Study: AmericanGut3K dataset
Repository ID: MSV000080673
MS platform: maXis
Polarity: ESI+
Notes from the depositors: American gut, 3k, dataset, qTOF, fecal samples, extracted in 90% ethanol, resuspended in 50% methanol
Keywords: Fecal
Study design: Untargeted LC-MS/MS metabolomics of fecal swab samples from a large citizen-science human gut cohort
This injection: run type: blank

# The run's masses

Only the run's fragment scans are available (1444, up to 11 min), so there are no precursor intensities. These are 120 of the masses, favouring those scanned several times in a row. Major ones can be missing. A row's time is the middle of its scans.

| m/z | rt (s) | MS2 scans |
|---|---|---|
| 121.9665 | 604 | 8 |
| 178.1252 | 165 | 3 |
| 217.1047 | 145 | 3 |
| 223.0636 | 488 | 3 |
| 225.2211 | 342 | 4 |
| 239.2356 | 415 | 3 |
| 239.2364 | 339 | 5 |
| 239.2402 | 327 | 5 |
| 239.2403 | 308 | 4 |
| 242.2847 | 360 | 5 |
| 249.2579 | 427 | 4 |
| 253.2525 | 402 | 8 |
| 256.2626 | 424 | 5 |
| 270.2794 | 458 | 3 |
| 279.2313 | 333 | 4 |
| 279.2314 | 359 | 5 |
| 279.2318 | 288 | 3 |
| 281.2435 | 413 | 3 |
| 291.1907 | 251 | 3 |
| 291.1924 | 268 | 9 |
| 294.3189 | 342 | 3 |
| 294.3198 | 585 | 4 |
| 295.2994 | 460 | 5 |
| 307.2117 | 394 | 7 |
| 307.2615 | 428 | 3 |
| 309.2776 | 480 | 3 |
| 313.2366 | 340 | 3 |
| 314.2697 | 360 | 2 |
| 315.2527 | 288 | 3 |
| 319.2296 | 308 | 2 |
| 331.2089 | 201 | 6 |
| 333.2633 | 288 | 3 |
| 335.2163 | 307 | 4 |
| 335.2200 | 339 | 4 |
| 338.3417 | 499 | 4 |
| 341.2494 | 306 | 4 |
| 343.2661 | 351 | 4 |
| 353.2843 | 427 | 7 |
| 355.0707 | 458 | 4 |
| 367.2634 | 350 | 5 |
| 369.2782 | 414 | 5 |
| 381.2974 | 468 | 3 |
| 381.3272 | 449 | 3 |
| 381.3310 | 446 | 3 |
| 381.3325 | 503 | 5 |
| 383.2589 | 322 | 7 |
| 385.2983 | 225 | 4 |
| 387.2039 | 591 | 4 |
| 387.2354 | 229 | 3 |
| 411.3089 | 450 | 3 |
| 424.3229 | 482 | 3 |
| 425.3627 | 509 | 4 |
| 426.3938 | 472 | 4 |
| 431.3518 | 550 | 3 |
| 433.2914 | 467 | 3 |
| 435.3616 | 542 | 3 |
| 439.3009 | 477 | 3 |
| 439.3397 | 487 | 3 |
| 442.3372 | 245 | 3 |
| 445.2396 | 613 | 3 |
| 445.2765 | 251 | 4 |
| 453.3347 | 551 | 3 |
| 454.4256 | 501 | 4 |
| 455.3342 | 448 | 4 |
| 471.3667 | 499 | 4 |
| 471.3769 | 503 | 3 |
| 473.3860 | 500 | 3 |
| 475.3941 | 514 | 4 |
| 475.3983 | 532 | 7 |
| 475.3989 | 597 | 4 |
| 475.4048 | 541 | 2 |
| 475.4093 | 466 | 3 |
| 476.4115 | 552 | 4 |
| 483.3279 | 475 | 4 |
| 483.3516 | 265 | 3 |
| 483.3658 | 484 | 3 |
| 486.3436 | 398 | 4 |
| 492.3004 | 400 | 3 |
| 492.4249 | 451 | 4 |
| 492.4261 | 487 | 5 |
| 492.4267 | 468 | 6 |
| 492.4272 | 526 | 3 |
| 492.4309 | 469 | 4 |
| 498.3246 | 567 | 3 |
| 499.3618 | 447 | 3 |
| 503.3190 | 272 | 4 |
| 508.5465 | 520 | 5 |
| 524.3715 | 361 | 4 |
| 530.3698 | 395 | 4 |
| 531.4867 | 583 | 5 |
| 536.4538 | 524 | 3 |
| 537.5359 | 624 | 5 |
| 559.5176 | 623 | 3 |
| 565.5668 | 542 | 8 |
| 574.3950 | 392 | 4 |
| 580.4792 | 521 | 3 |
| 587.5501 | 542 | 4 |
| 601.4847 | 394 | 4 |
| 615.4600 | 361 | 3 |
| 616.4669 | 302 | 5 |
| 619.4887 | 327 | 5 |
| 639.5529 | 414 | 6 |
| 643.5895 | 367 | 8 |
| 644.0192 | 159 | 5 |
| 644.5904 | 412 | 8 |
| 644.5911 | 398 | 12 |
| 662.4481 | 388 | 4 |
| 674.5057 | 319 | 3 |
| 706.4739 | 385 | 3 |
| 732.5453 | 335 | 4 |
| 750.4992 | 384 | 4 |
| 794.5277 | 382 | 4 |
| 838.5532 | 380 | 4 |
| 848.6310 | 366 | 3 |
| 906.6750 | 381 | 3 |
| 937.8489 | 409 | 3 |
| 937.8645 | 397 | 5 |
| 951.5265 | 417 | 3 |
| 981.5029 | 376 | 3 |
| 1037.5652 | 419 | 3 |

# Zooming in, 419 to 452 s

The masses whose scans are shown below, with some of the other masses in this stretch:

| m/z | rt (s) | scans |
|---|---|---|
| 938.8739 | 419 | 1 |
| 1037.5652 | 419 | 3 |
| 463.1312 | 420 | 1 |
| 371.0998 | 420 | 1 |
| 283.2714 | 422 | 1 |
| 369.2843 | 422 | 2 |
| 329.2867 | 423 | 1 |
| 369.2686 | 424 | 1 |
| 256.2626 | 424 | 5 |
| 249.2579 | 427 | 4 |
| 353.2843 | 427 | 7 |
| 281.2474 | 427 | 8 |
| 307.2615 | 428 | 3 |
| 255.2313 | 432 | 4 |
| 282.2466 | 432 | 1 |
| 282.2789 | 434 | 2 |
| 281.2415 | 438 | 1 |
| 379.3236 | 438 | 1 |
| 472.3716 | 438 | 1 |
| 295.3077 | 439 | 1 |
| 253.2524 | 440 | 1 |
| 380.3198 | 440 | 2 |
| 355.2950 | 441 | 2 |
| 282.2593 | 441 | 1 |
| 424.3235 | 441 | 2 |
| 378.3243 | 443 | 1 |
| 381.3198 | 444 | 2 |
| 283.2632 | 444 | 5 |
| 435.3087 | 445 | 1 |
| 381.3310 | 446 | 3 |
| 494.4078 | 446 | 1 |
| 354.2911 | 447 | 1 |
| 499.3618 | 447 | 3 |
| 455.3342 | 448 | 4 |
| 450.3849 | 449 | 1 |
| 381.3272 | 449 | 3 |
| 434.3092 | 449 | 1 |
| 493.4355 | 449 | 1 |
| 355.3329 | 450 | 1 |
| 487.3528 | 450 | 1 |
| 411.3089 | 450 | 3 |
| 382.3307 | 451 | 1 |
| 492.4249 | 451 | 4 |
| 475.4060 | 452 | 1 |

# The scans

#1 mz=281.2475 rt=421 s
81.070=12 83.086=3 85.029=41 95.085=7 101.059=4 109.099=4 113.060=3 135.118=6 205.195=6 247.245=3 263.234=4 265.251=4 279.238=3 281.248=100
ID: Likely formula C18H32O2 ([M+H]+, ion C18H33O2+).
Peaks:
  m/z 281.248 precursor
  m/z 205.195 C15H25+ (C3H8O2 lost)
  m/z 113.060 C6H9O2+
  m/z 101.059 C5H9O2+
  m/z 95.085 C7H11+
  m/z 85.029 C4H5O2+
  m/z 83.086 C6H11+
  m/z 81.070 C6H9+
Chance of each structure for C18H32O2 [M+H]+:
  CCCCCCCCCCCCC1CC(=O)C=C(C)O1 (in silico) 14%
  5,5-dihexylcyclohexane-1,3-dione, CCCCCCC1(CCCCCC)CC(=O)CC(=O)C1 4%
  none of these 82%

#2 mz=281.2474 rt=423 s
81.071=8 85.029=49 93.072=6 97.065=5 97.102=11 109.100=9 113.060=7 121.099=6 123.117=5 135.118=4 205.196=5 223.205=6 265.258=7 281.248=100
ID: Likely formula C18H32O2 ([M+H]+, ion C18H33O2+).
Peaks:
  m/z 281.248 precursor
  m/z 223.205 C15H27O+ (C3H6O lost)
  m/z 205.196 C15H25+ (C3H8O2 lost)
  m/z 123.117 C9H15+
  m/z 113.060 C6H9O2+
  m/z 97.102 C7H13+
  m/z 97.065 C6H9O+
  m/z 85.029 C4H5O2+
  m/z 81.071 C6H9+
Chance of each structure for C18H32O2 [M+H]+:
  CCCCCCCCCCCCC1CC(=O)C=C(C)O1 (in silico) 14%
  5,5-dihexylcyclohexane-1,3-dione, CCCCCCC1(CCCCCC)CC(=O)CC(=O)C1 4%
  none of these 82%

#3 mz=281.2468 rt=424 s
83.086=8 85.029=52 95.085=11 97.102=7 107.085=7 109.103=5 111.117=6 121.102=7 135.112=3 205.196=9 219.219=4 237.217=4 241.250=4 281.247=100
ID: Likely formula C18H32O2 ([M+H]+, ion C18H33O2+).
Peaks:
  m/z 281.247 precursor
  m/z 121.102 C9H13+
  m/z 111.117 C8H15+
  m/z 107.085 C8H11+
  m/z 95.085 C7H11+
  m/z 85.029 C4H5O2+
  m/z 83.086 C6H11+
Chance of each structure for C18H32O2 [M+H]+:
  CCCCCCCCCCCCC1CC(=O)C=C(C)O1 (in silico) 14%
  5,5-dihexylcyclohexane-1,3-dione, CCCCCCC1(CCCCCC)CC(=O)CC(=O)C1 4%
  none of these 82%

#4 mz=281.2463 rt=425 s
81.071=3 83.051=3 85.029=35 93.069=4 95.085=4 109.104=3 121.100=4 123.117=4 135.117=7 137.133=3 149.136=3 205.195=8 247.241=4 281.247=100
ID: Likely formula C18H32O2 ([M+H]+, ion C18H33O2+).
Peaks:
  m/z 281.247 precursor
  m/z 205.195 C15H25+ (C3H8O2 lost)
  m/z 137.133 C10H17+
  m/z 135.117 C10H15+
  m/z 123.117 C9H15+
  m/z 95.085 C7H11+
  m/z 93.069 C7H9+
  m/z 85.029 C4H5O2+
Chance of each structure for C18H32O2 [M+H]+:
  CCCCCCCCCCCCC1CC(=O)C=C(C)O1 (in silico) 14%
  5,5-dihexylcyclohexane-1,3-dione, CCCCCCC1(CCCCCC)CC(=O)CC(=O)C1 4%
  none of these 82%

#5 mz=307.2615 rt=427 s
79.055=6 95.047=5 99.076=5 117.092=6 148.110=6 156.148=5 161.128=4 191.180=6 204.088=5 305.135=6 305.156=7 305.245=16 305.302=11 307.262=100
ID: Best ion formula, uncertain: C20H35O2+. A better scan would help confirm this.

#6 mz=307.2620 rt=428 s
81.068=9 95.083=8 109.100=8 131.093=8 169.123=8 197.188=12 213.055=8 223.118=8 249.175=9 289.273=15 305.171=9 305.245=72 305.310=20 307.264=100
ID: Best ion formula, uncertain: C20H35O2+. A better scan would help confirm this.

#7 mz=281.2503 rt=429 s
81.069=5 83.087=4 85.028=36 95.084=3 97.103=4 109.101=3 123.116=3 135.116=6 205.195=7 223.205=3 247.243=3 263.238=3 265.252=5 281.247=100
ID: Best ion formula, uncertain: C18H33O2+.
Peaks:
  m/z 281.247 precursor
  m/z 263.238 C18H31O+ (H2O lost)
  m/z 223.205 C15H27O+ (C3H6O lost)
  m/z 205.195 C15H25+ (C3H8O2 lost)
  m/z 135.116 C10H15+
  m/z 123.116 C9H15+
  m/z 109.101 C8H13+
  m/z 85.028 C4H5O2+
  m/z 81.069 C6H9+

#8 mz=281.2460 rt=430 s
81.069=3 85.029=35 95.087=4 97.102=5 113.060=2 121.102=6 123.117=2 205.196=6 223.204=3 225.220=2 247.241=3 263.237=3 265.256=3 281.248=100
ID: Likely formula C18H32O2 ([M+H]+, ion C18H33O2+).
Peaks:
  m/z 281.248 precursor
  m/z 263.237 C18H31O+ (H2O lost)
  m/z 225.220 C15H29O+ (C3H4O lost)
  m/z 223.204 C15H27O+ (C3H6O lost)
  m/z 123.117 C9H15+
  m/z 121.102 C9H13+
  m/z 113.060 C6H9O2+
  m/z 97.102 C7H13+
  m/z 85.029 C4H5O2+
  m/z 81.069 C6H9+
Chance of each structure for C18H32O2 [M+H]+:
  CCCCCCCCCCCCC1CC(=O)C=C(C)O1 (in silico) 14%
  5,5-dihexylcyclohexane-1,3-dione, CCCCCCC1(CCCCCC)CC(=O)CC(=O)C1 4%
  none of these 82%

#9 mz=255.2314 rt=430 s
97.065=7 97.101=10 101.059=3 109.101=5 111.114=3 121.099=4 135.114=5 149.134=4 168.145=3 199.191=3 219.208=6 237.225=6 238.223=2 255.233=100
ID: Likely formula C16H30O2 ([M+H]+, ion C16H31O2+).

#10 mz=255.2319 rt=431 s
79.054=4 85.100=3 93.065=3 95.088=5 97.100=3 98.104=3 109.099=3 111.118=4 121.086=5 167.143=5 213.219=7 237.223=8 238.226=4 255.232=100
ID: Best ion formula, uncertain: C16H31O2+. A better scan would help confirm this.

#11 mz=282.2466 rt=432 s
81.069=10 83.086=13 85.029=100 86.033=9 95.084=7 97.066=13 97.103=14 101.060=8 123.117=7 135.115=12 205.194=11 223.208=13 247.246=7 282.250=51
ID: By mass alone: 81.069 C6H9+.

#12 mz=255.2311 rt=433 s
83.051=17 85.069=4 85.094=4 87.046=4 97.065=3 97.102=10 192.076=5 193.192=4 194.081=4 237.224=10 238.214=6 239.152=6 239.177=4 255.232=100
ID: Best ion formula, uncertain: C16H31O2+.

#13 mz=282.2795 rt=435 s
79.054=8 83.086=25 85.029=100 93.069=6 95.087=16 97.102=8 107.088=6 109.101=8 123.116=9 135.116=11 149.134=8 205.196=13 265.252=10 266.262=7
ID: Composition C18H36NO+; not identified further.

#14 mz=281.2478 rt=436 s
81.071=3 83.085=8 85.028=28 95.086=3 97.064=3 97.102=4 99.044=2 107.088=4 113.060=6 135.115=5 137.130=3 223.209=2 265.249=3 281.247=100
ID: Likely formula C18H32O2 ([M+H]+, ion C18H33O2+).
Peaks:
  m/z 281.247 precursor
  m/z 113.060 C6H9O2+
  m/z 99.044 C5H7O2+
  m/z 97.102 C7H13+
  m/z 97.064 C6H9O+
  m/z 95.086 C7H11+
  m/z 85.028 C4H5O2+
  m/z 83.085 C6H11+
Chance of each structure for C18H32O2 [M+H]+:
  CCCCCCCCCCCCC1CC(=O)C=C(C)O1 (in silico) 14%
  5,5-dihexylcyclohexane-1,3-dione, CCCCCCC1(CCCCCC)CC(=O)CC(=O)C1 4%
  none of these 82%

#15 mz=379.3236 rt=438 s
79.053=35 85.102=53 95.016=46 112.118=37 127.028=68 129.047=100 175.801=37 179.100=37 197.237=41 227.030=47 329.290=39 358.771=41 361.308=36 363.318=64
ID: By mass alone: 85.102 C6H13+.

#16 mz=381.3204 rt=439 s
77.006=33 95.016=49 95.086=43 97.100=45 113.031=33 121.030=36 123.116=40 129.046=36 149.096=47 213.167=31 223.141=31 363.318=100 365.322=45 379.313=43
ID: By mass alone: 149.096 C10H13O+, 123.116 C9H15+, 97.100 C7H13+, 95.086 C7H11+.

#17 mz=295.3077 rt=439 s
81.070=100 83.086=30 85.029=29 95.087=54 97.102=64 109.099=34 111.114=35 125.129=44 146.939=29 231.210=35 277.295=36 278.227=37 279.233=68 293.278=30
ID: By mass alone: 83.086 C6H11+, 81.070 C6H9+.

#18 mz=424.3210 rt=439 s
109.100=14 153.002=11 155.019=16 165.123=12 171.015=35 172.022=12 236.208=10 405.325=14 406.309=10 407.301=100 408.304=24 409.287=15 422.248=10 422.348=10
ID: By mass alone: 165.123 C6H17N2O3+.

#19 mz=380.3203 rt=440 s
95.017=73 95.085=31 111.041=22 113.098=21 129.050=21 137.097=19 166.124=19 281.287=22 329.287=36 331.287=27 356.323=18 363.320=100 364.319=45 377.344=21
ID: By mass alone: 95.085 C7H11+.

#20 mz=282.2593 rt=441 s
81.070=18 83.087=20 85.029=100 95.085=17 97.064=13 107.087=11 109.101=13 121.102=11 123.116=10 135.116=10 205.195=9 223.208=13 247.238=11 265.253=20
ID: By mass alone: 81.070 C6H9+.

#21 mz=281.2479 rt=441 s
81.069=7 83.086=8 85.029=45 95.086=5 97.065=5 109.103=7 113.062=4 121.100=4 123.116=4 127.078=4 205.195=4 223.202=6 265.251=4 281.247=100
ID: Composition C18H33O2+; not identified further. A better scan would help confirm this.
Peaks:
  m/z 281.247 precursor
  m/z 205.195 C15H25+ (C3H8O2 lost)
  m/z 123.116 C9H15+
  m/z 121.100 C9H13+
  m/z 97.065 C6H9O+
  m/z 95.086 C7H11+
  m/z 85.029 C4H5O2+
  m/z 83.086 C6H11+

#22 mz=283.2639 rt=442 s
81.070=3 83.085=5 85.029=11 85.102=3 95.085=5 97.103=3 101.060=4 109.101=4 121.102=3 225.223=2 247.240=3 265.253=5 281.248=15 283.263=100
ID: Best ion formula, uncertain: C18H35O2+.
Peaks:
  m/z 283.263 precursor
  m/z 265.253 C18H33O+ (H2O lost)
  m/z 247.240 C18H31+ (2 H2O lost)
  m/z 121.102 C9H13+
  m/z 109.101 C8H13+
  m/z 101.060 C5H9O2+
  m/z 95.085 C7H11+
  m/z 85.029 C4H5O2+
  m/z 83.085 C6H11+
  m/z 81.070 C6H9+

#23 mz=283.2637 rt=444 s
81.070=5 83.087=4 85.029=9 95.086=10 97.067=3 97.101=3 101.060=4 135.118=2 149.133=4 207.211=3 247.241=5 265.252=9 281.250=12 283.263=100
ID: Likely formula C18H34O2 ([M+H]+, ion C18H35O2+).
Peaks:
  m/z 283.263 precursor
  m/z 265.252 C18H33O+ (H2O lost)
  m/z 247.241 C18H31+ (2 H2O lost)
  m/z 207.211 C15H27+ (C3H8O2 lost)
  m/z 149.133 C11H17+
  m/z 101.060 C5H9O2+
  m/z 97.101 C7H13+
  m/z 95.086 C7H11+
  m/z 85.029 C4H5O2+
  m/z 81.070 C6H9+

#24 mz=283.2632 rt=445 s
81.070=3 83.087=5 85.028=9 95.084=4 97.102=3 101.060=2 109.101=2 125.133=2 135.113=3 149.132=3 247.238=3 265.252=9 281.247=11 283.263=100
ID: Composition C18H35O2+; not identified further.
Peaks:
  m/z 283.263 precursor
  m/z 265.252 C18H33O+ (H2O lost)
  m/z 149.132 C11H17+
  m/z 109.101 C8H13+
  m/z 101.060 C5H9O2+
  m/z 95.084 C7H11+
  m/z 85.028 C4H5O2+
  m/z 81.070 C6H9+

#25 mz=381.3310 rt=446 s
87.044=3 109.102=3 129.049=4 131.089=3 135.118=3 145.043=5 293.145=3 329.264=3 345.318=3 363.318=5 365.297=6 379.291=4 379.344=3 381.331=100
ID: By mass alone: 87.044 C4H7O2+.

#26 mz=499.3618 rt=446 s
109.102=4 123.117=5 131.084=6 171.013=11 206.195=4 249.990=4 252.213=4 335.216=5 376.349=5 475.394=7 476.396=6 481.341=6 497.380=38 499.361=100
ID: By mass alone: 123.117 C9H15+, 109.102 C8H13+.

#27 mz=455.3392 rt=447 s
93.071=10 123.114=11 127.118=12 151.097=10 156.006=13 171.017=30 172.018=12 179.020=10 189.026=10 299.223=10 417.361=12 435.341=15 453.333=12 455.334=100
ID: By mass alone: 93.071 C7H9+.

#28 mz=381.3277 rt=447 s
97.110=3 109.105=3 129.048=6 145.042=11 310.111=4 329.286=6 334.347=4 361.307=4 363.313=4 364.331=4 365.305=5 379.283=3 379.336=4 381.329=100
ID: Not annotated.

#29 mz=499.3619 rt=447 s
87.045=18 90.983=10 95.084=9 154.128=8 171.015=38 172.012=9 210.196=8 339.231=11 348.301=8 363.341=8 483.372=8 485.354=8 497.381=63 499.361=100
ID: By mass alone: 87.045 C4H7O2+.

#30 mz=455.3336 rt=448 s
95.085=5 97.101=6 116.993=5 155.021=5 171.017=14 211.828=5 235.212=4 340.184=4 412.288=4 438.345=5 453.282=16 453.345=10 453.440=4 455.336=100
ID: By mass alone: 97.101 C7H13+, 95.085 C7H11+.

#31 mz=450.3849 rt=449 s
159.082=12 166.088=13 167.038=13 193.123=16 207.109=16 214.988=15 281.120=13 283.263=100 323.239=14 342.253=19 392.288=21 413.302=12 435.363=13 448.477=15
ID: Unknown.

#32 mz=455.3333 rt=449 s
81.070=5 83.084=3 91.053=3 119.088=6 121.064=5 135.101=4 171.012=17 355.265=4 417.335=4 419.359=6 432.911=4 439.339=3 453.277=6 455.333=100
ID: By mass alone: 135.101 C6H15O3+, 81.070 C6H9+.

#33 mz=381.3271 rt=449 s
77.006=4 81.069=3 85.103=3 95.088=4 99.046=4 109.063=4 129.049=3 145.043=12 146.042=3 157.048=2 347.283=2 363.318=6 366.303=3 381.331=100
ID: No annotation.

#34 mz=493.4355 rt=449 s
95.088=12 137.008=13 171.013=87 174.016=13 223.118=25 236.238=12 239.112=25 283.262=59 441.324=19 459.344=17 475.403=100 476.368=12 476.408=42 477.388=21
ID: Best ion formula, uncertain: C30H57N2O3+.
Peaks:
  m/z 475.403 C30H53NO3+•
  m/z 283.262 C18H35O2+
  m/z 236.238 C16H30N+
  m/z 223.118 C12H17NO3+•

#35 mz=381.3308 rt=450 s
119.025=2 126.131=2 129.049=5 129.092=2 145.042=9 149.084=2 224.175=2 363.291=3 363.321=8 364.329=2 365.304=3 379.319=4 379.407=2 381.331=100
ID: Precursor loses H2O to 363.321.

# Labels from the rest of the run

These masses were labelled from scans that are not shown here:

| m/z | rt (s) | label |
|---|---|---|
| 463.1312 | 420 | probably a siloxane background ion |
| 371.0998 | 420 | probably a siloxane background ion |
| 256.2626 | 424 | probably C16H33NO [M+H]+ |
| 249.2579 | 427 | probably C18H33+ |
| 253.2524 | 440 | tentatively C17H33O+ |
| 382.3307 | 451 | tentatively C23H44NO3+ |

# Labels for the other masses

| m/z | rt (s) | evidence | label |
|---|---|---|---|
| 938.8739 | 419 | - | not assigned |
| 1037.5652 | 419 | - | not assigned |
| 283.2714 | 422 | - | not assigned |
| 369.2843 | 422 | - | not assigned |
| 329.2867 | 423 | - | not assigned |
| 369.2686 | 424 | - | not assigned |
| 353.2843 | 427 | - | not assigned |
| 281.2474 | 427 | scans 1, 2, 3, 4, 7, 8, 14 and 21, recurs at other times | probably C18H32O2 [M+H]+ (perhaps background, or a peak's tail) |
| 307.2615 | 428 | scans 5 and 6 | tentatively C20H35O2+ |
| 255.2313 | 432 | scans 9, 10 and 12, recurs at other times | probably C16H30O2 [M+H]+ (perhaps background, or a peak's tail) |
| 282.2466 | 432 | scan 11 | not assigned |
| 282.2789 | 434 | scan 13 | probably C18H36NO+ |
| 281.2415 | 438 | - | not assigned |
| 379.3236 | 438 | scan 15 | not assigned |
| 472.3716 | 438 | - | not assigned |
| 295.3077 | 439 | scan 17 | not assigned |
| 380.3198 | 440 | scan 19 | not assigned |
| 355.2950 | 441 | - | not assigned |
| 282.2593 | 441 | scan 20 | not assigned |
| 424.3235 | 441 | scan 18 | not assigned |
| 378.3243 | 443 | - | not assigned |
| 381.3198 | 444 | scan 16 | not assigned |
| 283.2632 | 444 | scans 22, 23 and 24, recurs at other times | probably C18H34O2 [M+H]+ (perhaps background, or a peak's tail) |
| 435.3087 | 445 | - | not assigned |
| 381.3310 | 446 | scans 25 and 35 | not assigned |
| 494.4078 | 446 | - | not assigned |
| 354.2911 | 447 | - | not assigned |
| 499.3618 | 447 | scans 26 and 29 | not assigned |
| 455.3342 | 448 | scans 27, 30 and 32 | not assigned |
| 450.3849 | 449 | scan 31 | not assigned |
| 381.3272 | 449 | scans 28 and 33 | not assigned |
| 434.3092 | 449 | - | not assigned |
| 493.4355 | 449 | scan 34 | tentatively C30H57N2O3+ |
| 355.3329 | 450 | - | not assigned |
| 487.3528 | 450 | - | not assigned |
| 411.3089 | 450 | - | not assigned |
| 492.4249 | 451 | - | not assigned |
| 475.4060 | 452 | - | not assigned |